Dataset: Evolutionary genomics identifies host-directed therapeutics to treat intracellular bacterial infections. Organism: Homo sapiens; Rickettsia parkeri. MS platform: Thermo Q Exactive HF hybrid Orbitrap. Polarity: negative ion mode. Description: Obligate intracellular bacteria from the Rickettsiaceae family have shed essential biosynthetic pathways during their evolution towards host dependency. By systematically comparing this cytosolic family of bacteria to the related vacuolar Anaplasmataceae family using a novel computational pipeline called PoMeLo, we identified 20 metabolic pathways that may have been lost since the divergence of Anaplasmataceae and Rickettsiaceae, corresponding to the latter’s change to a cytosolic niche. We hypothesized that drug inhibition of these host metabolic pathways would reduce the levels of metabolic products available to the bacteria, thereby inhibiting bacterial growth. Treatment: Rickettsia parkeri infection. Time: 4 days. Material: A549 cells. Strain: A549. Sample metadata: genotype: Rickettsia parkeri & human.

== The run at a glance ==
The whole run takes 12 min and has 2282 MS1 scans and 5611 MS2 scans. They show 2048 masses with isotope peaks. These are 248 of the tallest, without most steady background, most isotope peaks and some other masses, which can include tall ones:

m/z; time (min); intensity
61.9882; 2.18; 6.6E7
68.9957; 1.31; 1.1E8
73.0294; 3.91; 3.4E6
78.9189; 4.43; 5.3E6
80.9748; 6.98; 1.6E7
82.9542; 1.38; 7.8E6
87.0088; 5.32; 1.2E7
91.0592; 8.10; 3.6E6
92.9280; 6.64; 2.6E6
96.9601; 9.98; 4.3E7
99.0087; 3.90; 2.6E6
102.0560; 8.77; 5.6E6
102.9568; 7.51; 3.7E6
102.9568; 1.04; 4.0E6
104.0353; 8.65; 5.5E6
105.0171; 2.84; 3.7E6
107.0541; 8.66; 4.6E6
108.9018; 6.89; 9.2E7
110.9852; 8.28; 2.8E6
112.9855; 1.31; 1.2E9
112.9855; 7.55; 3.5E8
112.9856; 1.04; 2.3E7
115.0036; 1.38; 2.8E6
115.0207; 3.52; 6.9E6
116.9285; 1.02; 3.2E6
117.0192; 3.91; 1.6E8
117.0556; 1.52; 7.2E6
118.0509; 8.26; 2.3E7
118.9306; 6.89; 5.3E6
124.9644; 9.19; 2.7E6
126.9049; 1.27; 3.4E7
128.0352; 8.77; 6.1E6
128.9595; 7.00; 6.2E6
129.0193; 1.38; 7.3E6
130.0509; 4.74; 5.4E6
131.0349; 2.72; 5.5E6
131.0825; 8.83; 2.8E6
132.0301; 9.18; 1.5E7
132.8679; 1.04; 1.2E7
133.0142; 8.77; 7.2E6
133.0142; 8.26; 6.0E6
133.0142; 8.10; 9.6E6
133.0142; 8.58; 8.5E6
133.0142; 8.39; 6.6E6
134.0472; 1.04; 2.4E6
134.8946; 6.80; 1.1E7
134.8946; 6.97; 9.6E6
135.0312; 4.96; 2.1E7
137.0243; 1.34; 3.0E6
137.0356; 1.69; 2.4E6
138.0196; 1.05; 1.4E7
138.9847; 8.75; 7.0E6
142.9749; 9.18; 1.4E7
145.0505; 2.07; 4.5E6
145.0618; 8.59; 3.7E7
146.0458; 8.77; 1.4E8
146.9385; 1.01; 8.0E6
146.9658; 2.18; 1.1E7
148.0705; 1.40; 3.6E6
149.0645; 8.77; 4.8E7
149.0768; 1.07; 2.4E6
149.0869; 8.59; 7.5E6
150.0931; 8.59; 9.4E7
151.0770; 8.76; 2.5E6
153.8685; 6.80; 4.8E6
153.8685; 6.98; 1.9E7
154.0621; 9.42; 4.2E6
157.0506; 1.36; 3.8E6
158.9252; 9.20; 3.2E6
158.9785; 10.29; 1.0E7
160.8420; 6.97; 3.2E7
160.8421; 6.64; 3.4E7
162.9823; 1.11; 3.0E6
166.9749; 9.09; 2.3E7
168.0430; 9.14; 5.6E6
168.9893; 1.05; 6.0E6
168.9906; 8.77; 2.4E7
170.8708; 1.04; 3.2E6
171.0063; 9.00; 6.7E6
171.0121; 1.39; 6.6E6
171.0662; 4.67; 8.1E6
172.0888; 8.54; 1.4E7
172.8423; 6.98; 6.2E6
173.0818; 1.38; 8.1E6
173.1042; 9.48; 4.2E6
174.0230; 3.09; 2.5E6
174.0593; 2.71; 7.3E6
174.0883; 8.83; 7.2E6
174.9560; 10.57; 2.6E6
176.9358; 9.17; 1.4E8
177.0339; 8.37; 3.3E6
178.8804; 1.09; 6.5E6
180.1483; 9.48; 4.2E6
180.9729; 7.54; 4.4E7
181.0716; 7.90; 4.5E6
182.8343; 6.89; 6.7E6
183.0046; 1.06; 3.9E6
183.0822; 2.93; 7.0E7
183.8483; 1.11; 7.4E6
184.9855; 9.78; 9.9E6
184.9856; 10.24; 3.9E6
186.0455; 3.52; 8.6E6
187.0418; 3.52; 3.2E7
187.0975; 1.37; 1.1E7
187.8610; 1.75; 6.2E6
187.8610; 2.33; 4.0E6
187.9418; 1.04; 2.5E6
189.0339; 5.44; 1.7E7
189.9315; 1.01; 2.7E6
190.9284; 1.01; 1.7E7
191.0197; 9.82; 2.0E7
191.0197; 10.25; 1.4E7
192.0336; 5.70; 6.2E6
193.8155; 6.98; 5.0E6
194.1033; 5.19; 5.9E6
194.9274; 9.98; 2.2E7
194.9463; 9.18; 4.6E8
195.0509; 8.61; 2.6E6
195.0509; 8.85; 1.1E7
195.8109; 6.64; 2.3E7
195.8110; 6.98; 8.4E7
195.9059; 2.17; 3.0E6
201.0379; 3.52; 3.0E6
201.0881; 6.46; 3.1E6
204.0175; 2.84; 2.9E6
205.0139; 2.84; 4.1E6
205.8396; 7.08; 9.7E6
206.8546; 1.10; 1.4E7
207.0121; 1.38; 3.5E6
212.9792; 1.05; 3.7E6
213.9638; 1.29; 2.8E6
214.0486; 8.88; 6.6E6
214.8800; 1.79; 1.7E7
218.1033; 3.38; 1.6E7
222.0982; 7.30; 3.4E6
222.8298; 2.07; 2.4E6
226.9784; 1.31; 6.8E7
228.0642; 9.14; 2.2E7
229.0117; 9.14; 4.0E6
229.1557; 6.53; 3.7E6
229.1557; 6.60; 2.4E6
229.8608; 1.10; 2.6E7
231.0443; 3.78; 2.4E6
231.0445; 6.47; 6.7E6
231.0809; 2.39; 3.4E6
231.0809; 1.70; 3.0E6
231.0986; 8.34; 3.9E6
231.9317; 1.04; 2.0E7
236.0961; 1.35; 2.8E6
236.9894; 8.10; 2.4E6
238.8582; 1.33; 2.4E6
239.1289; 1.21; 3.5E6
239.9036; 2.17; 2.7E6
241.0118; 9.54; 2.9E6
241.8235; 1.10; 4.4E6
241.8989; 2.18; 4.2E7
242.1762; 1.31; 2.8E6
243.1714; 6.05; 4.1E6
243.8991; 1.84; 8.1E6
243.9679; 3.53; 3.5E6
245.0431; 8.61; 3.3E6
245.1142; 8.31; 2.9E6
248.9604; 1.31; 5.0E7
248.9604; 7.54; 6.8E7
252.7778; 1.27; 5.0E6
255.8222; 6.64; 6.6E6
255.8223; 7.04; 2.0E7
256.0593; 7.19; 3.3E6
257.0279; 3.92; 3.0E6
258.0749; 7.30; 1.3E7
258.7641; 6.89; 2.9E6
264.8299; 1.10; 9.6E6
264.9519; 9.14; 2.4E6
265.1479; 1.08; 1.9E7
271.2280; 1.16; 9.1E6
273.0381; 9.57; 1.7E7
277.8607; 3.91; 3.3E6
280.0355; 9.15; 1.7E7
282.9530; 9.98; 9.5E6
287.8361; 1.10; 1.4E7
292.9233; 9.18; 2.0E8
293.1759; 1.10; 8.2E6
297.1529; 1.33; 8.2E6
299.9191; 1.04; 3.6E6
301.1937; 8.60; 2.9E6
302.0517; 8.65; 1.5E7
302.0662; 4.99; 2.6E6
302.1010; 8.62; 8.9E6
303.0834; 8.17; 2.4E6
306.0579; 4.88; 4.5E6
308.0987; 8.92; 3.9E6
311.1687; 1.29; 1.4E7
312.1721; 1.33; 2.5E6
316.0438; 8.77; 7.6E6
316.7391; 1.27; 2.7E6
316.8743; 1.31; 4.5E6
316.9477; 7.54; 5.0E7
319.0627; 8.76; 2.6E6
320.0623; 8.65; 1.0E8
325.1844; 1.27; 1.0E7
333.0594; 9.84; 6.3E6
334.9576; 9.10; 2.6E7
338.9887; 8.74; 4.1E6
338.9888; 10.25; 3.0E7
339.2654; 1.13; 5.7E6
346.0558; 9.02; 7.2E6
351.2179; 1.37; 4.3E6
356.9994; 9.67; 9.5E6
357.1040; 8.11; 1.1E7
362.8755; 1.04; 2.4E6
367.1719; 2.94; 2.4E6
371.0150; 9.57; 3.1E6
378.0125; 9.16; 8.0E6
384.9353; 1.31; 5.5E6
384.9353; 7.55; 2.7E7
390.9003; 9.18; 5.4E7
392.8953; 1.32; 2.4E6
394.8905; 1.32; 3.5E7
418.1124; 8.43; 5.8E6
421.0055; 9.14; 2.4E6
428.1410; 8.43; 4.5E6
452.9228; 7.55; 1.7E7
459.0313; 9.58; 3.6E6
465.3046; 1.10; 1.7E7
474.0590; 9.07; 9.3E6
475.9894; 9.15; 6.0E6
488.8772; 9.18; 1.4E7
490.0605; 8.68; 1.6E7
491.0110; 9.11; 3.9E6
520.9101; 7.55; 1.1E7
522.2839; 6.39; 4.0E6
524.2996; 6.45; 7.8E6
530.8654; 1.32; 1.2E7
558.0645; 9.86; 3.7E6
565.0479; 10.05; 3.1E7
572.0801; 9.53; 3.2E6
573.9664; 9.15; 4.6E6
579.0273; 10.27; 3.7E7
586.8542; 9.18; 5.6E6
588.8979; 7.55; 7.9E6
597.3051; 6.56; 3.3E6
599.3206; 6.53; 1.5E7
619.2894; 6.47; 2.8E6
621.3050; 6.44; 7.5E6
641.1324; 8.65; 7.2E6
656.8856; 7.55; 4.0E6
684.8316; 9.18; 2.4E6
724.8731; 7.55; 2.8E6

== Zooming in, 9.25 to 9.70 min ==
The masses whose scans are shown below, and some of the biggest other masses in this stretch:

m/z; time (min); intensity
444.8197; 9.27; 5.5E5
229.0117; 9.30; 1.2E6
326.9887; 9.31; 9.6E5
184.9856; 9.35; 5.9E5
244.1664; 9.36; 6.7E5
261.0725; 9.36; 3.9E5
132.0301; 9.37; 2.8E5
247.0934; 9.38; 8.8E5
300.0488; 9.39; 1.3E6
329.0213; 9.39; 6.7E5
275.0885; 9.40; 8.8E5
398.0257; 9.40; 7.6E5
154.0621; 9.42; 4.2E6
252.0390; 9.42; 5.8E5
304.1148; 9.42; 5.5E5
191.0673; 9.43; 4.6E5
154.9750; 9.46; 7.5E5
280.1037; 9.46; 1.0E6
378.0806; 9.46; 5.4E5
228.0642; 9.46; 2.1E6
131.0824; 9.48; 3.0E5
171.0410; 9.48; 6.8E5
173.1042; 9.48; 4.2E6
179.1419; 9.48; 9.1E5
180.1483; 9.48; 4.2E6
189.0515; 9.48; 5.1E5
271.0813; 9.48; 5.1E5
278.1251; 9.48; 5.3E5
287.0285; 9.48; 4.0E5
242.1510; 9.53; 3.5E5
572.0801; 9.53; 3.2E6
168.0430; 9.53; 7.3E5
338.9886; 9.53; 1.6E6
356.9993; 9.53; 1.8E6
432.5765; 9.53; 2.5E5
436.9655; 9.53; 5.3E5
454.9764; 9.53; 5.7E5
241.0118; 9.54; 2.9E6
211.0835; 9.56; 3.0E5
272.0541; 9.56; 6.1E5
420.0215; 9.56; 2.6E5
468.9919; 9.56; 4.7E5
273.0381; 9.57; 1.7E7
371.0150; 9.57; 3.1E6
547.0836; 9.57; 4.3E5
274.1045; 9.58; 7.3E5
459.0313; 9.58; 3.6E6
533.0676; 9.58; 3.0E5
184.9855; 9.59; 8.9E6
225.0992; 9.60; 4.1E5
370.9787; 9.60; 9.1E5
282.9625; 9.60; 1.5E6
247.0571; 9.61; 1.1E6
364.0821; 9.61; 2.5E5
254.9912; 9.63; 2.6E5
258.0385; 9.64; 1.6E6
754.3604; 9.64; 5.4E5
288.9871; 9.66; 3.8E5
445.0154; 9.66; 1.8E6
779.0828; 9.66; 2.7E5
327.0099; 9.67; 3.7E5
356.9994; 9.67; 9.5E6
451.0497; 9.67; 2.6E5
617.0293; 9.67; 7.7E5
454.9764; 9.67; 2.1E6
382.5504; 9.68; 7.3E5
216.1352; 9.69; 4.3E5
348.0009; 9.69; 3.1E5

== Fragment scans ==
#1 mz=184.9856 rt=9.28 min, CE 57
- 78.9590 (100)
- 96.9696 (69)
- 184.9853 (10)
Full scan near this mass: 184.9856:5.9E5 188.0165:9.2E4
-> Likely formula C3H7O7P ([M-H]-, ion C3H6O7P-). (p = 0.98).
Structure candidates for C3H7O7P [M-H]-, most likely first:
  3-phosphoglyceric acid, O=C(O)C(O)COP(=O)(O)O (0.21)
  2-phosphoglyceric acid, O=C(O)C(CO)OP(=O)(O)O (0.11)
  none of these (0.68)
Annotated peaks:
  184.9853 precursor
  96.9696 H2O4P- loss of C3H4O3
  78.9590 O3P-

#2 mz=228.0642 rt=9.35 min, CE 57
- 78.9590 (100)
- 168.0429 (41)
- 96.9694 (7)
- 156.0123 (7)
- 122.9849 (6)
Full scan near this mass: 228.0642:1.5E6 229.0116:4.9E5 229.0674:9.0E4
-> Composition C6H15NO6P-; not identified further. (p = 1.00).
Annotated peaks:
  168.0429 C4H11NO4P- loss of C2H4O2
  122.9849 C2H4O4P-
  96.9694 H2O4P-
  78.9590 O3P-

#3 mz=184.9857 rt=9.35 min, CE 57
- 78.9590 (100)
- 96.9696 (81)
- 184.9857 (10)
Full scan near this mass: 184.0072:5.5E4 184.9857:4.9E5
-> Likely formula C3H7O7P ([M-H]-, ion C3H6O7P-). (p = 0.97).
Structure candidates for C3H7O7P [M-H]-, most likely first:
  3-phosphoglyceric acid, O=C(O)C(O)COP(=O)(O)O (0.14)
  2-phosphoglyceric acid, O=C(O)C(CO)OP(=O)(O)O (0.07)
  none of these (0.79)
Annotated peaks:
  184.9857 precursor
  96.9696 H2O4P- loss of C3H4O3
  78.9590 O3P-

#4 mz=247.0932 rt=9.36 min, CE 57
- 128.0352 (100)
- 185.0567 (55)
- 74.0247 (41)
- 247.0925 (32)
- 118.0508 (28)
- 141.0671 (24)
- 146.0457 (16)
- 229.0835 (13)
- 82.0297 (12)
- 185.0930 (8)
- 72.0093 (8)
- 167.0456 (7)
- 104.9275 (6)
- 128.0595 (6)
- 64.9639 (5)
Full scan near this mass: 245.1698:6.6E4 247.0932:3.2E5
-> Composition C9H15N2O6-; not identified further. (p = 1.00).
Annotated peaks:
  247.0925 precursor
  229.0835 C9H13N2O5- loss of H2O
  185.0930 C8H13N2O3- loss of CH2O3
  185.0567 C7H9N2O4- loss of C2H6O2
  167.0456 C7H7N2O3-
  146.0457 C5H8NO4-
  141.0671 C6H9N2O2-
  128.0352 C5H6NO3-
  118.0508 C4H8NO3-
  82.0297 C4H4NO-
  74.0247 C2H4NO2-
  72.0093 C2H2NO2-

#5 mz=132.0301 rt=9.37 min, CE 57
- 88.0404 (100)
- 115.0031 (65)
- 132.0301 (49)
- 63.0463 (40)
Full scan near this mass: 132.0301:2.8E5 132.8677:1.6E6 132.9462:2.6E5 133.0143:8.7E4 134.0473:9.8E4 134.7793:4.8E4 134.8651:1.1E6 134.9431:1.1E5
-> [M-H]- of C4H7NO4: Aspartic acid, NC(CC(=O)O)C(=O)O. (p = 0.92). Likely class: Carboxylic acids and derivatives.
Structure candidates for C4H7NO4 [M-H]-, most likely first:
  Aspartic acid, NC(CC(=O)O)C(=O)O (0.92)
  none of these (0.08)
Annotated peaks:
  132.0301 precursor
  115.0031 C4H3O4- loss of NH3
  88.0404 C3H6NO2- loss of CO2

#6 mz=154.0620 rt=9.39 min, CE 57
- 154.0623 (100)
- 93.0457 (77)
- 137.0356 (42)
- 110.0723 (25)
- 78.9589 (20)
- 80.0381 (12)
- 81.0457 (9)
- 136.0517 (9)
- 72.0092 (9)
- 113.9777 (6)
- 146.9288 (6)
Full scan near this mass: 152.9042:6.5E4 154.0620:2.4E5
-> [M-H]-, C6H9N3O2, NC(Cc1c[nH]cn1)C(=O)O, histidine [level 2].
Annotated peaks:
  154.0623 precursor
  137.0356 C6H5N2O2- loss of NH3
  136.0517 C6H6N3O- loss of H2O
  110.0723 C5H8N3- loss of CO2
  93.0457 C5H5N2- loss of CH3NO2
  81.0457 C4H5N2- loss of C2H3NO2
  80.0381 C4H4N2-•
  72.0092 C2H2NO2- loss of C4H6N2

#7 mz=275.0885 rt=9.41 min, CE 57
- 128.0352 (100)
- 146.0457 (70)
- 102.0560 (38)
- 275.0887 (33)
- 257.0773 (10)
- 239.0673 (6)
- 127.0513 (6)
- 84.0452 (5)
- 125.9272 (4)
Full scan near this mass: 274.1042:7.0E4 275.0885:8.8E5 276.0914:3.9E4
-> Composition C10H15N2O7-; not identified further. (p = 1.00).
Annotated peaks:
  275.0887 precursor
  257.0773 C10H13N2O6- loss of H2O
  239.0673 C10H11N2O5- loss of 2 H2O
  146.0457 C5H8NO4-
  128.0352 C5H6NO3-
  127.0513 C5H7N2O2-
  102.0560 C4H8NO2-
  84.0452 C4H6NO-

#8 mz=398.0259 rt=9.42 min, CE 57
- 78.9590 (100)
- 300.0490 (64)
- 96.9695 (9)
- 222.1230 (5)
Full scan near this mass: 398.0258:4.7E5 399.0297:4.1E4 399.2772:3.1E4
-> Likely formula C8H19NO13P2 ([M-H]-, ion C8H18NO13P2-). (p = 0.96).
Annotated peaks:
  300.0490 C8H15NO9P- loss of H3PO4
  96.9695 H2O4P-
  78.9590 O3P-

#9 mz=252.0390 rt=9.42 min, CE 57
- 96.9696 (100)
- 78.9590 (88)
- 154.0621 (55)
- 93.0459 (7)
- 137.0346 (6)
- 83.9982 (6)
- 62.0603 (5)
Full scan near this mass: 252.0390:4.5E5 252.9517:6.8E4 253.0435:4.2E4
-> Tentative composition C6H11N3O6P-. (p = 0.82).
Annotated peaks:
  154.0621 C6H8N3O2- loss of H3PO4
  96.9696 H2O4P-
  93.0459 C5H5N2-
  78.9590 O3P-
  62.0603 C2H8NO-

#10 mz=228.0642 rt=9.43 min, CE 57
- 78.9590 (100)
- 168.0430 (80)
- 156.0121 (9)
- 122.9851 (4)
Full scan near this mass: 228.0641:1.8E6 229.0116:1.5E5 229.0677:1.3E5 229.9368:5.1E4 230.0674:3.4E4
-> Composition C6H15NO6P-; not identified further. (p = 1.00).
Annotated peaks:
  168.0430 C4H11NO4P- loss of C2H4O2
  122.9851 C2H4O4P-
  78.9590 O3P-

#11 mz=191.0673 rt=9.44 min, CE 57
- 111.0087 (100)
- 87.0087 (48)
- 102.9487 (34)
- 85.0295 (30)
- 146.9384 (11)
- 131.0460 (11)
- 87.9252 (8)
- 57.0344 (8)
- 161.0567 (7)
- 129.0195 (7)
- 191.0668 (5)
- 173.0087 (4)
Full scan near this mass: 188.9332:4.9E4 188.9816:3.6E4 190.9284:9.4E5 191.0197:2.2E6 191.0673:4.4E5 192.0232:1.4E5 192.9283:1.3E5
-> Composition C6H11N2O5-; not identified further. (p = 0.99).
Annotated peaks:
  191.0668 precursor
  161.0567 C5H9N2O4- loss of CH2O
  131.0460 C4H7N2O3- loss of C2H4O2
  129.0195 C5H5O4- loss of CH6N2O
  111.0087 C5H3O3-
  87.0087 C3H3O3-
  85.0295 C4H5O2-
  57.0344 C3H5O-

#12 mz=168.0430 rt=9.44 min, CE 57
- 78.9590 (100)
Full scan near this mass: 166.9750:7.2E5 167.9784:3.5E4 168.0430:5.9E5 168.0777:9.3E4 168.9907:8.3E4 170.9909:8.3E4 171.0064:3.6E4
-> Likely formula C4H12NO4P ([M-H]-, ion C4H11NO4P-). (p = 1.00).
Structure candidates for C4H12NO4P [M-H]-, most likely first:
  Demanyl phosphate, CN(C)CCOP(=O)(O)O (0.46)
  2-(ethylamino)ethyl dihydrogen phosphate, CCNCCOP(=O)(O)O (0.09)
  (2-amino-2-methylpropyl) dihydrogen phosphate, CC(C)(N)COP(=O)(O)O (0.03)
  none of these (0.42)
Annotated peaks:
  78.9590 O3P- loss of C4H11NO

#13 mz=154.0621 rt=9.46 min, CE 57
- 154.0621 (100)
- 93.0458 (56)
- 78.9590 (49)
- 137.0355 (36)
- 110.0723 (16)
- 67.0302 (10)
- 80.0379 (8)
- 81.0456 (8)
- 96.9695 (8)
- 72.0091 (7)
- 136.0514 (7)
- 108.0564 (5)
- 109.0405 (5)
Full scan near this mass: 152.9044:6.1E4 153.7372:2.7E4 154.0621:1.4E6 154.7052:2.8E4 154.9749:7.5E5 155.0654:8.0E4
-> Composition C6H8N3O2-; not identified further. (p = 1.00). Likely class: Carboxylic acids and derivatives.
Annotated peaks:
  154.0621 precursor
  137.0355 C6H5N2O2- loss of NH3
  136.0514 C6H6N3O- loss of H2O
  110.0723 C5H8N3- loss of CO2
  109.0405 C5H5N2O- loss of CH3NO
  108.0564 C5H6N3- loss of CH2O2
  93.0458 C5H5N2- loss of CH3NO2
  81.0456 C4H5N2- loss of C2H3NO2
  80.0379 C4H4N2-•
  72.0091 C2H2NO2- loss of C4H6N2
  67.0302 C3H3N2- loss of C3H5NO2

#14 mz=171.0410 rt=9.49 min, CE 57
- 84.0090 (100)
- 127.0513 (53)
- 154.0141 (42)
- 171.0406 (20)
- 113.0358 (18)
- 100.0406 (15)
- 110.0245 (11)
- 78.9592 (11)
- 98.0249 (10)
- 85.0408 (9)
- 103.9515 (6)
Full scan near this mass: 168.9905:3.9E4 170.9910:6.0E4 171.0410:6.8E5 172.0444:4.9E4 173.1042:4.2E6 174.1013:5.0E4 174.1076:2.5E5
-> Likely formula C6H8N2O4 ([M-H]-, ion C6H7N2O4-). (p = 0.99). Likely class: Carboxylic acids and derivatives.
Structure candidates for C6H8N2O4 [M-H]-, most likely first:
  2-amino-3-(5-oxo-2H-1,2-oxazol-3-yl)propanoic acid, NC(Cc1cc(=O)o[nH]1)C(=O)O (0.24)
  (3-amino-2,5-dioxopyrrolidin-1-yl)acetic acid, NC1CC(=O)N(CC(=O)O)C1=O (0.21)
  BIOYA, NC(Cn1ccc(=O)o1)C(=O)O (0.09)
  3-(5-oxoisoxazolin-4-yl)-L-alanine, NC(Cc1c[nH]oc1=O)C(=O)O (0.05)
  2-amino-3-(4-oxo-1,2-oxazol-3-yl)propanoic acid, NC(CC1=NOCC1=O)C(=O)O (0.04)
  none of these (0.37)
Annotated peaks:
  171.0406 precursor
  154.0141 C6H4NO4- loss of NH3
  127.0513 C5H7N2O2- loss of CO2
  113.0358 C4H5N2O2- loss of C2H2O2
  110.0245 C5H4NO2- loss of CH3NO2
  100.0406 C4H6NO2- loss of C2HNO2
  98.0249 C4H4NO2- loss of C2H3NO2
  85.0408 C3H5N2O- loss of C3H2O3
  84.0090 C3H2NO2- loss of C3H5NO2

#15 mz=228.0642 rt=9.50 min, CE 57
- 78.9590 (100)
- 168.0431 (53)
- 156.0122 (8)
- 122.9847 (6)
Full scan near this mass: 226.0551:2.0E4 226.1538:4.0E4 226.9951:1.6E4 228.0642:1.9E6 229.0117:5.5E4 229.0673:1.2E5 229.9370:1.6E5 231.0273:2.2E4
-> Composition C6H15NO6P-; not identified further. (p = 1.00).
Annotated peaks:
  168.0431 C4H11NO4P- loss of C2H4O2
  122.9847 C2H4O4P-
  78.9590 O3P-

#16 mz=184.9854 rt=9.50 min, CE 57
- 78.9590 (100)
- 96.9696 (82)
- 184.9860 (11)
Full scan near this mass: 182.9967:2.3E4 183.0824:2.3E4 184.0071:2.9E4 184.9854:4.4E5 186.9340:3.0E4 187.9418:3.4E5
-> Tentatively 3-phosphoglyceric acid, O=C(O)C(O)COP(=O)(O)O (C3H7O7P, [M-H]-). (p = 0.59).
Structure candidates for C3H7O7P [M-H]-, most likely first:
  3-phosphoglyceric acid, O=C(O)C(O)COP(=O)(O)O (0.59)
  2-phosphoglyceric acid, O=C(O)C(CO)OP(=O)(O)O (0.22)
  phosphono 2,3-dihydroxypropanoate, O=C(OP(=O)(O)O)C(O)CO (0.03)
  none of these (0.16)
Annotated peaks:
  184.9860 precursor
  96.9696 H2O4P- loss of C3H4O3
  78.9590 O3P-

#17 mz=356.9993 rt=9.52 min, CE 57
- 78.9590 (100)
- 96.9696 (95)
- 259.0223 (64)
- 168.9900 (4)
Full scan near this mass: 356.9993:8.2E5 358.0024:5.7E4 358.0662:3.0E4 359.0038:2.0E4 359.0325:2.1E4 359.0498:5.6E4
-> Composition C6H15O13P2-; not identified further. (p = 0.99).
Annotated peaks:
  259.0223 C6H12O9P- loss of H3PO4
  168.9900 C3H6O6P-
  96.9696 H2O4P-
  78.9590 O3P-

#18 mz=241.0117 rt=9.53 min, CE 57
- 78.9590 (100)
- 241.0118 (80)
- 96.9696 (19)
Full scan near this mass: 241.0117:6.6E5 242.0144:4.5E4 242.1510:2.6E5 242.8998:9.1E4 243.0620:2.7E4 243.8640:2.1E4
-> Likely formula C6H11O8P ([M-H]-, ion C6H10O8P-). (p = 0.98).
Structure candidates for C6H11O8P [M-H]-, most likely first:
  Inositol cyclic phosphate, O=P1(O)OC2C(O)C(O)C(O)C(O)C2O1 (0.41)
  O=C1COP(=O)(O)OCC(O)C(O)C1O (0.04)
  O=P1(O)OC2OC(C(O)CO)C(O)C2O1 (0.03)
  none of these (0.52)
Annotated peaks:
  241.0118 precursor
  96.9696 H2O4P-
  78.9590 O3P-

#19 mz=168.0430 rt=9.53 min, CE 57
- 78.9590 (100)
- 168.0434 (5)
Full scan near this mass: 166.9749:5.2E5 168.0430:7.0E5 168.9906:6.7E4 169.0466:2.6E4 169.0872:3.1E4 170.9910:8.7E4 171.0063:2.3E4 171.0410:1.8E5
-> Likely formula C4H12NO4P ([M-H]-, ion C4H11NO4P-). (p = 1.00).
Structure candidates for C4H12NO4P [M-H]-, most likely first:
  Demanyl phosphate, CN(C)CCOP(=O)(O)O (0.46)
  2-(ethylamino)ethyl dihydrogen phosphate, CCNCCOP(=O)(O)O (0.09)
  (2-amino-2-methylpropyl) dihydrogen phosphate, CC(C)(N)COP(=O)(O)O (0.03)
  none of these (0.42)
Annotated peaks:
  168.0434 precursor
  78.9590 O3P- loss of C4H11NO

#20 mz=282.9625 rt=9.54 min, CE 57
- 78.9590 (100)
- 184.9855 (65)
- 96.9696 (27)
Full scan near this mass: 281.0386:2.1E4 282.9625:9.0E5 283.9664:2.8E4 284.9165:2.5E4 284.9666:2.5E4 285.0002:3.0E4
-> Composition C3H9O11P2-; not identified further. Another ion of the same compound would help confirm this. (p = 0.98).
Annotated peaks:
  184.9855 C3H6O7P- loss of H3PO4
  96.9696 H2O4P-
  78.9590 O3P-

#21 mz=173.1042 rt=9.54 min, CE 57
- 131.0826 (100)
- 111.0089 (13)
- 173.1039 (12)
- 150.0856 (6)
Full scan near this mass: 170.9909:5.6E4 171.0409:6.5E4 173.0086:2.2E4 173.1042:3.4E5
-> Likely formula C6H14N4O2 ([M-H]-, ion C6H13N4O2-). (p = 0.98).
Structure candidates for C6H14N4O2 [M-H]-, most likely first:
  Arginine, NC(N)=NCCCC(N)C(=O)O (0.38)
  none of these (0.62)
Annotated peaks:
  173.1039 precursor
  131.0826 C5H11N2O2- loss of CH2N2

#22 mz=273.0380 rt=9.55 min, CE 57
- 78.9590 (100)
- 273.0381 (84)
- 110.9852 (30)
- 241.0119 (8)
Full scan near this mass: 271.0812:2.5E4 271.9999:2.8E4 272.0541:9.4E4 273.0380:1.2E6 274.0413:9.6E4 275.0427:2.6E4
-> Likely formula C7H15O9P ([M-H]-, ion C7H14O9P-). (p = 1.00).
Structure candidates for C7H15O9P [M-H]-, most likely first:
  COP(=O)(O)OC1C(O)C(O)C(O)C(O)C1O (0.48)
  COP(=O)(O)OC1OC(CO)C(O)C(O)C1O (0.09)
  COC1C(O)C(O)C(O)C(O)C1OP(=O)(O)O (0.04)
  none of these (0.39)
Annotated peaks:
  273.0381 precursor
  241.0119 C6H10O8P- loss of CH4O
  110.9852 CH4O4P-
  78.9590 O3P-

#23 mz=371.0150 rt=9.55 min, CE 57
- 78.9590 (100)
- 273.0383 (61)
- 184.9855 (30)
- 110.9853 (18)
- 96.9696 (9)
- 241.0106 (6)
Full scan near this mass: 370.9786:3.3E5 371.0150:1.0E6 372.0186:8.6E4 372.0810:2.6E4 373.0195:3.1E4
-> Likely formula C7H18O13P2 ([M-H]-, ion C7H17O13P2-). (p = 0.72).
Annotated peaks:
  273.0383 C7H14O9P- loss of H3PO4
  184.9855 C3H6O7P-
  110.9853 CH4O4P-
  96.9696 H2O4P-
  78.9590 O3P-

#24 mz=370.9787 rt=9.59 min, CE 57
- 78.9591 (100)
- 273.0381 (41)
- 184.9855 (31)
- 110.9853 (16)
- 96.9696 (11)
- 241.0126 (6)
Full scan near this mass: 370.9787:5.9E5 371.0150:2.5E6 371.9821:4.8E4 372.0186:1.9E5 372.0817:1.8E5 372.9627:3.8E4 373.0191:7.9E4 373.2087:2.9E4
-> Elutes with scan 16, and together they fit one molecule, C3H7O7P, as [M-H]- there and [2M-H]- here. The ion is then C6H13O14P2-.
Annotated peaks:
  184.9855 C3H6O7P-
  110.9853 CH4O4P-
  96.9696 H2O4P-
  78.9591 O3P-

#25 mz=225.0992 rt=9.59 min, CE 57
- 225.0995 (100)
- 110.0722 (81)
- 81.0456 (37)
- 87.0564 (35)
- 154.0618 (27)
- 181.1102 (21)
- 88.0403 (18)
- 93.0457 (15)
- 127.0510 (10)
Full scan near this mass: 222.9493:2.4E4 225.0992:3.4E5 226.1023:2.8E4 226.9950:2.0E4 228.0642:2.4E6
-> Likely formula C9H14N4O3 ([M-H]-, ion C9H13N4O3-). (p = 1.00).
Structure candidates for C9H14N4O3 [M-H]-, most likely first:
  Alanylhistidine, CC(N)C(=O)NC(Cc1cnc[nH]1)C(=O)O (0.42)
  Carnosine, NCCC(=O)NC(Cc1cnc[nH]1)C(=O)O (0.34)
  none of these (0.24)
Annotated peaks:
  225.0995 precursor
  181.1102 C8H13N4O- loss of CO2
  154.0618 C6H8N3O2- loss of C3H5NO
  127.0510 C5H7N2O2- loss of C4H6N2O
  110.0722 C5H8N3-
  93.0457 C5H5N2-
  88.0403 C3H6NO2-
  87.0564 C3H7N2O-
  81.0456 C4H5N2-

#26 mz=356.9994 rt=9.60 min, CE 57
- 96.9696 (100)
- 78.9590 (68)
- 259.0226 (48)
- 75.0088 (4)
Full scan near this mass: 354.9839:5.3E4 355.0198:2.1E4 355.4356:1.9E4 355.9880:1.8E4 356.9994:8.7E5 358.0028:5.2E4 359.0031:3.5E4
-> Composition C6H15O13P2-; not identified further. (p = 0.99).
Annotated peaks:
  259.0226 C6H12O9P- loss of H3PO4
  96.9696 H2O4P-
  78.9590 O3P-
  75.0088 C2H3O3-

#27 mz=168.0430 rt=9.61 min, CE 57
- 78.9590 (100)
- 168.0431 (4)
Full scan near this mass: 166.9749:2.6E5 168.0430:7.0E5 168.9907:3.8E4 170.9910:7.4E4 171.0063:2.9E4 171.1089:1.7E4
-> Likely formula C4H12NO4P ([M-H]-, ion C4H11NO4P-). (p = 1.00).
Structure candidates for C4H12NO4P [M-H]-, most likely first:
  Demanyl phosphate, CN(C)CCOP(=O)(O)O (0.46)
  2-(ethylamino)ethyl dihydrogen phosphate, CCNCCOP(=O)(O)O (0.09)
  (2-amino-2-methylpropyl) dihydrogen phosphate, CC(C)(N)COP(=O)(O)O (0.03)
  none of these (0.42)
Annotated peaks:
  168.0431 precursor
  78.9590 O3P- loss of C4H11NO

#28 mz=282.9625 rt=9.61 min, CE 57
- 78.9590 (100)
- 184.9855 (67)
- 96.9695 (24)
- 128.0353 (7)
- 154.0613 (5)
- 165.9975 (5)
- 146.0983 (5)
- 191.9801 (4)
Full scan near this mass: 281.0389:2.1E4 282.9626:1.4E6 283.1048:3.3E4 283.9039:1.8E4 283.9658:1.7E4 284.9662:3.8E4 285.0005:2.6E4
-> Composition C3H9O11P2-; not identified further. Another ion of the same compound would help confirm this. (p = 0.98).
Annotated peaks:
  184.9855 C3H6O7P- loss of H3PO4
  96.9695 H2O4P-
  78.9590 O3P-

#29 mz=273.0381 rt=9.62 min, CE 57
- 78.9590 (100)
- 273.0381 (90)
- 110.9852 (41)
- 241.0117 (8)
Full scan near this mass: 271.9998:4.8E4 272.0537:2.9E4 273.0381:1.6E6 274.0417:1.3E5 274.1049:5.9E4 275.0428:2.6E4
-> Likely formula C7H15O9P ([M-H]-, ion C7H14O9P-). (p = 1.00).
Structure candidates for C7H15O9P [M-H]-, most likely first:
  COP(=O)(O)OC1C(O)C(O)C(O)C(O)C1O (0.48)
  COP(=O)(O)OC1OC(CO)C(O)C(O)C1O (0.09)
  COC1C(O)C(O)C(O)C(O)C1OP(=O)(O)O (0.04)
  none of these (0.39)
Annotated peaks:
  273.0381 precursor
  241.0117 C6H10O8P- loss of CH4O
  110.9852 CH4O4P-
  78.9590 O3P-

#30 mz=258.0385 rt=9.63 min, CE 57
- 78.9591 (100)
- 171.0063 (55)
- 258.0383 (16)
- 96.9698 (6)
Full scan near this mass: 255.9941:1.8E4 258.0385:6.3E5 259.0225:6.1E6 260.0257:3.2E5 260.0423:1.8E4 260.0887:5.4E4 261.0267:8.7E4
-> Composition C6H13NO8P-; not identified further. (p = 1.00).
Annotated peaks:
  258.0383 precursor
  171.0063 C3H8O6P- loss of C3H5NO2
  96.9698 H2O4P-
  78.9591 O3P-

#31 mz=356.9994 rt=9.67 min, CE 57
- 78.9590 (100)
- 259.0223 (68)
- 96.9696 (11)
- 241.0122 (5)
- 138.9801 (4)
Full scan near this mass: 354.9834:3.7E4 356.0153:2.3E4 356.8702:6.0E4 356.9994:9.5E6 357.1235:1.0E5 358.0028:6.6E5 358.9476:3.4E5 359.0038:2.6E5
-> Likely formula C6H16O13P2 ([M-H]-, ion C6H15O13P2-). (p = 0.91).
Structure candidates for C6H16O13P2 [M-H]-, most likely first:
  O=P(O)(O)OCC(O)C(O)C(O)C(O)C(O)OP(=O)(O)O (in silico) (0.14)
  O=P(O)(O)OCC(O)C(O)C(O)C(O)(O)COP(=O)(O)O (in silico) (0.03)
  none of these (0.83)
Annotated peaks:
  259.0223 C6H12O9P- loss of H3PO4
  138.9801 C2H4O5P-
  96.9696 H2O4P-
  78.9590 O3P-

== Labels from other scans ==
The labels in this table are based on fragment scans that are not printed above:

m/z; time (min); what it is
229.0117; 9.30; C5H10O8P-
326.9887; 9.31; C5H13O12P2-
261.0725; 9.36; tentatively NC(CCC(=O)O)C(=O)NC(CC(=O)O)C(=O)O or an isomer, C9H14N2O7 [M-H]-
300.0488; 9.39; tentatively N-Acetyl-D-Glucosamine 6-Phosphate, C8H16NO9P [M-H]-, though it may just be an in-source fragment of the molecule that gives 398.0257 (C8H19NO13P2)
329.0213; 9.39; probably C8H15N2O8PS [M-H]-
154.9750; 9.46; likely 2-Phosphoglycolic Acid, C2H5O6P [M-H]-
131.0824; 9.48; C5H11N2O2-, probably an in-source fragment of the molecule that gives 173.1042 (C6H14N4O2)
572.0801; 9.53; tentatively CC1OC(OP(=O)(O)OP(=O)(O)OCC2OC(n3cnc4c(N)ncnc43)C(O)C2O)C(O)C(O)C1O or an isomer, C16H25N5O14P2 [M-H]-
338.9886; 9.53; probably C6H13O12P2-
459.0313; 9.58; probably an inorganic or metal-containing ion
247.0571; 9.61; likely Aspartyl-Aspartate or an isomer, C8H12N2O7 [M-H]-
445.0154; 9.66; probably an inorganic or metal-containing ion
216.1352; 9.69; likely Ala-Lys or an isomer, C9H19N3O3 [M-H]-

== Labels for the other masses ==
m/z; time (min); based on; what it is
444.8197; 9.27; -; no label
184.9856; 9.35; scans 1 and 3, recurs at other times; probably C3H7O7P [M-H]- (perhaps background, or a peak's tail)
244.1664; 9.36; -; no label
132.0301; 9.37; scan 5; Aspartic acid, C4H7NO4 [M-H]-
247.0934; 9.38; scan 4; C9H15N2O6-
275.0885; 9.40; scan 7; C10H15N2O7-
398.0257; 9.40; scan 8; probably C8H19NO13P2 [M-H]-
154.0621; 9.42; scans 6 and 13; putatively histidine, C6H9N3O2 [M-H]-
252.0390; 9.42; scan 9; tentatively C6H11N3O6P-
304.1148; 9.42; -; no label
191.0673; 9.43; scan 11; C6H11N2O5-
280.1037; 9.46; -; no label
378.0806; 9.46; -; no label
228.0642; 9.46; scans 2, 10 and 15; C6H15NO6P-
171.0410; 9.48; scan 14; probably C6H8N2O4 [M-H]-
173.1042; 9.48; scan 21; probably C6H14N4O2 [M-H]-
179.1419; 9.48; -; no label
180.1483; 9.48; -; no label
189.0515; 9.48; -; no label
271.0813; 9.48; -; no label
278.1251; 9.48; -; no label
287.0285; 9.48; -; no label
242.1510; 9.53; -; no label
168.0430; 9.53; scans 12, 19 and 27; probably C4H12NO4P [M-H]-
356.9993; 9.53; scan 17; C6H15O13P2-
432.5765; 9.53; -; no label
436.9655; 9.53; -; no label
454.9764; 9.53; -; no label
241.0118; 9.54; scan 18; probably C6H11O8P [M-H]-
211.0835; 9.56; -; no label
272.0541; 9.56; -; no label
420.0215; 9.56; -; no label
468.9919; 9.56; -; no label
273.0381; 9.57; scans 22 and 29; probably C7H15O9P [M-H]-
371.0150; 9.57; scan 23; probably C7H18O13P2 [M-H]-
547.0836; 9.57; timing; probably [2M-H]- of the molecule that gives 273.0381 (C7H15O9P)
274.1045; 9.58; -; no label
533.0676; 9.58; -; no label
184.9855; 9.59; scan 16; tentatively 3-phosphoglyceric acid, C3H7O7P [M-H]-
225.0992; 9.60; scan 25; probably C9H14N4O3 [M-H]-
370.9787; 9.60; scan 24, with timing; probably [2M-H]- of the molecule that gives 184.9855 (tentatively 3-phosphoglyceric acid)
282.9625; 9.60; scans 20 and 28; probably C3H9O11P2-
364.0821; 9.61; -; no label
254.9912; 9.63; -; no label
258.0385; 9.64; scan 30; C6H13NO8P-
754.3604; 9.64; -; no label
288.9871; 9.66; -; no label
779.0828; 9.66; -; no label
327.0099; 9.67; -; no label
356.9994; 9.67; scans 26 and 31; probably C6H16O13P2 [M-H]-
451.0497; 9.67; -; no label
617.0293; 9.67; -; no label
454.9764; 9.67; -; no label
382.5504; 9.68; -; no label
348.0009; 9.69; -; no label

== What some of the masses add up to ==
- At 9.48 min, 2 masses probably come from one molecule, C6H14N4O2: 173.1042 [M-H]- and 131.0824 fragment.
- At 9.57 min, 2 masses probably come from one molecule, C7H15O9P: 273.0381 [M-H]- and 547.0836 [2M-H]-.
- At 9.59 min, 2 masses probably come from one molecule, tentatively 3-phosphoglyceric acid (C3H7O7P): 184.9855 [M-H]- and 370.9787 [2M-H]-.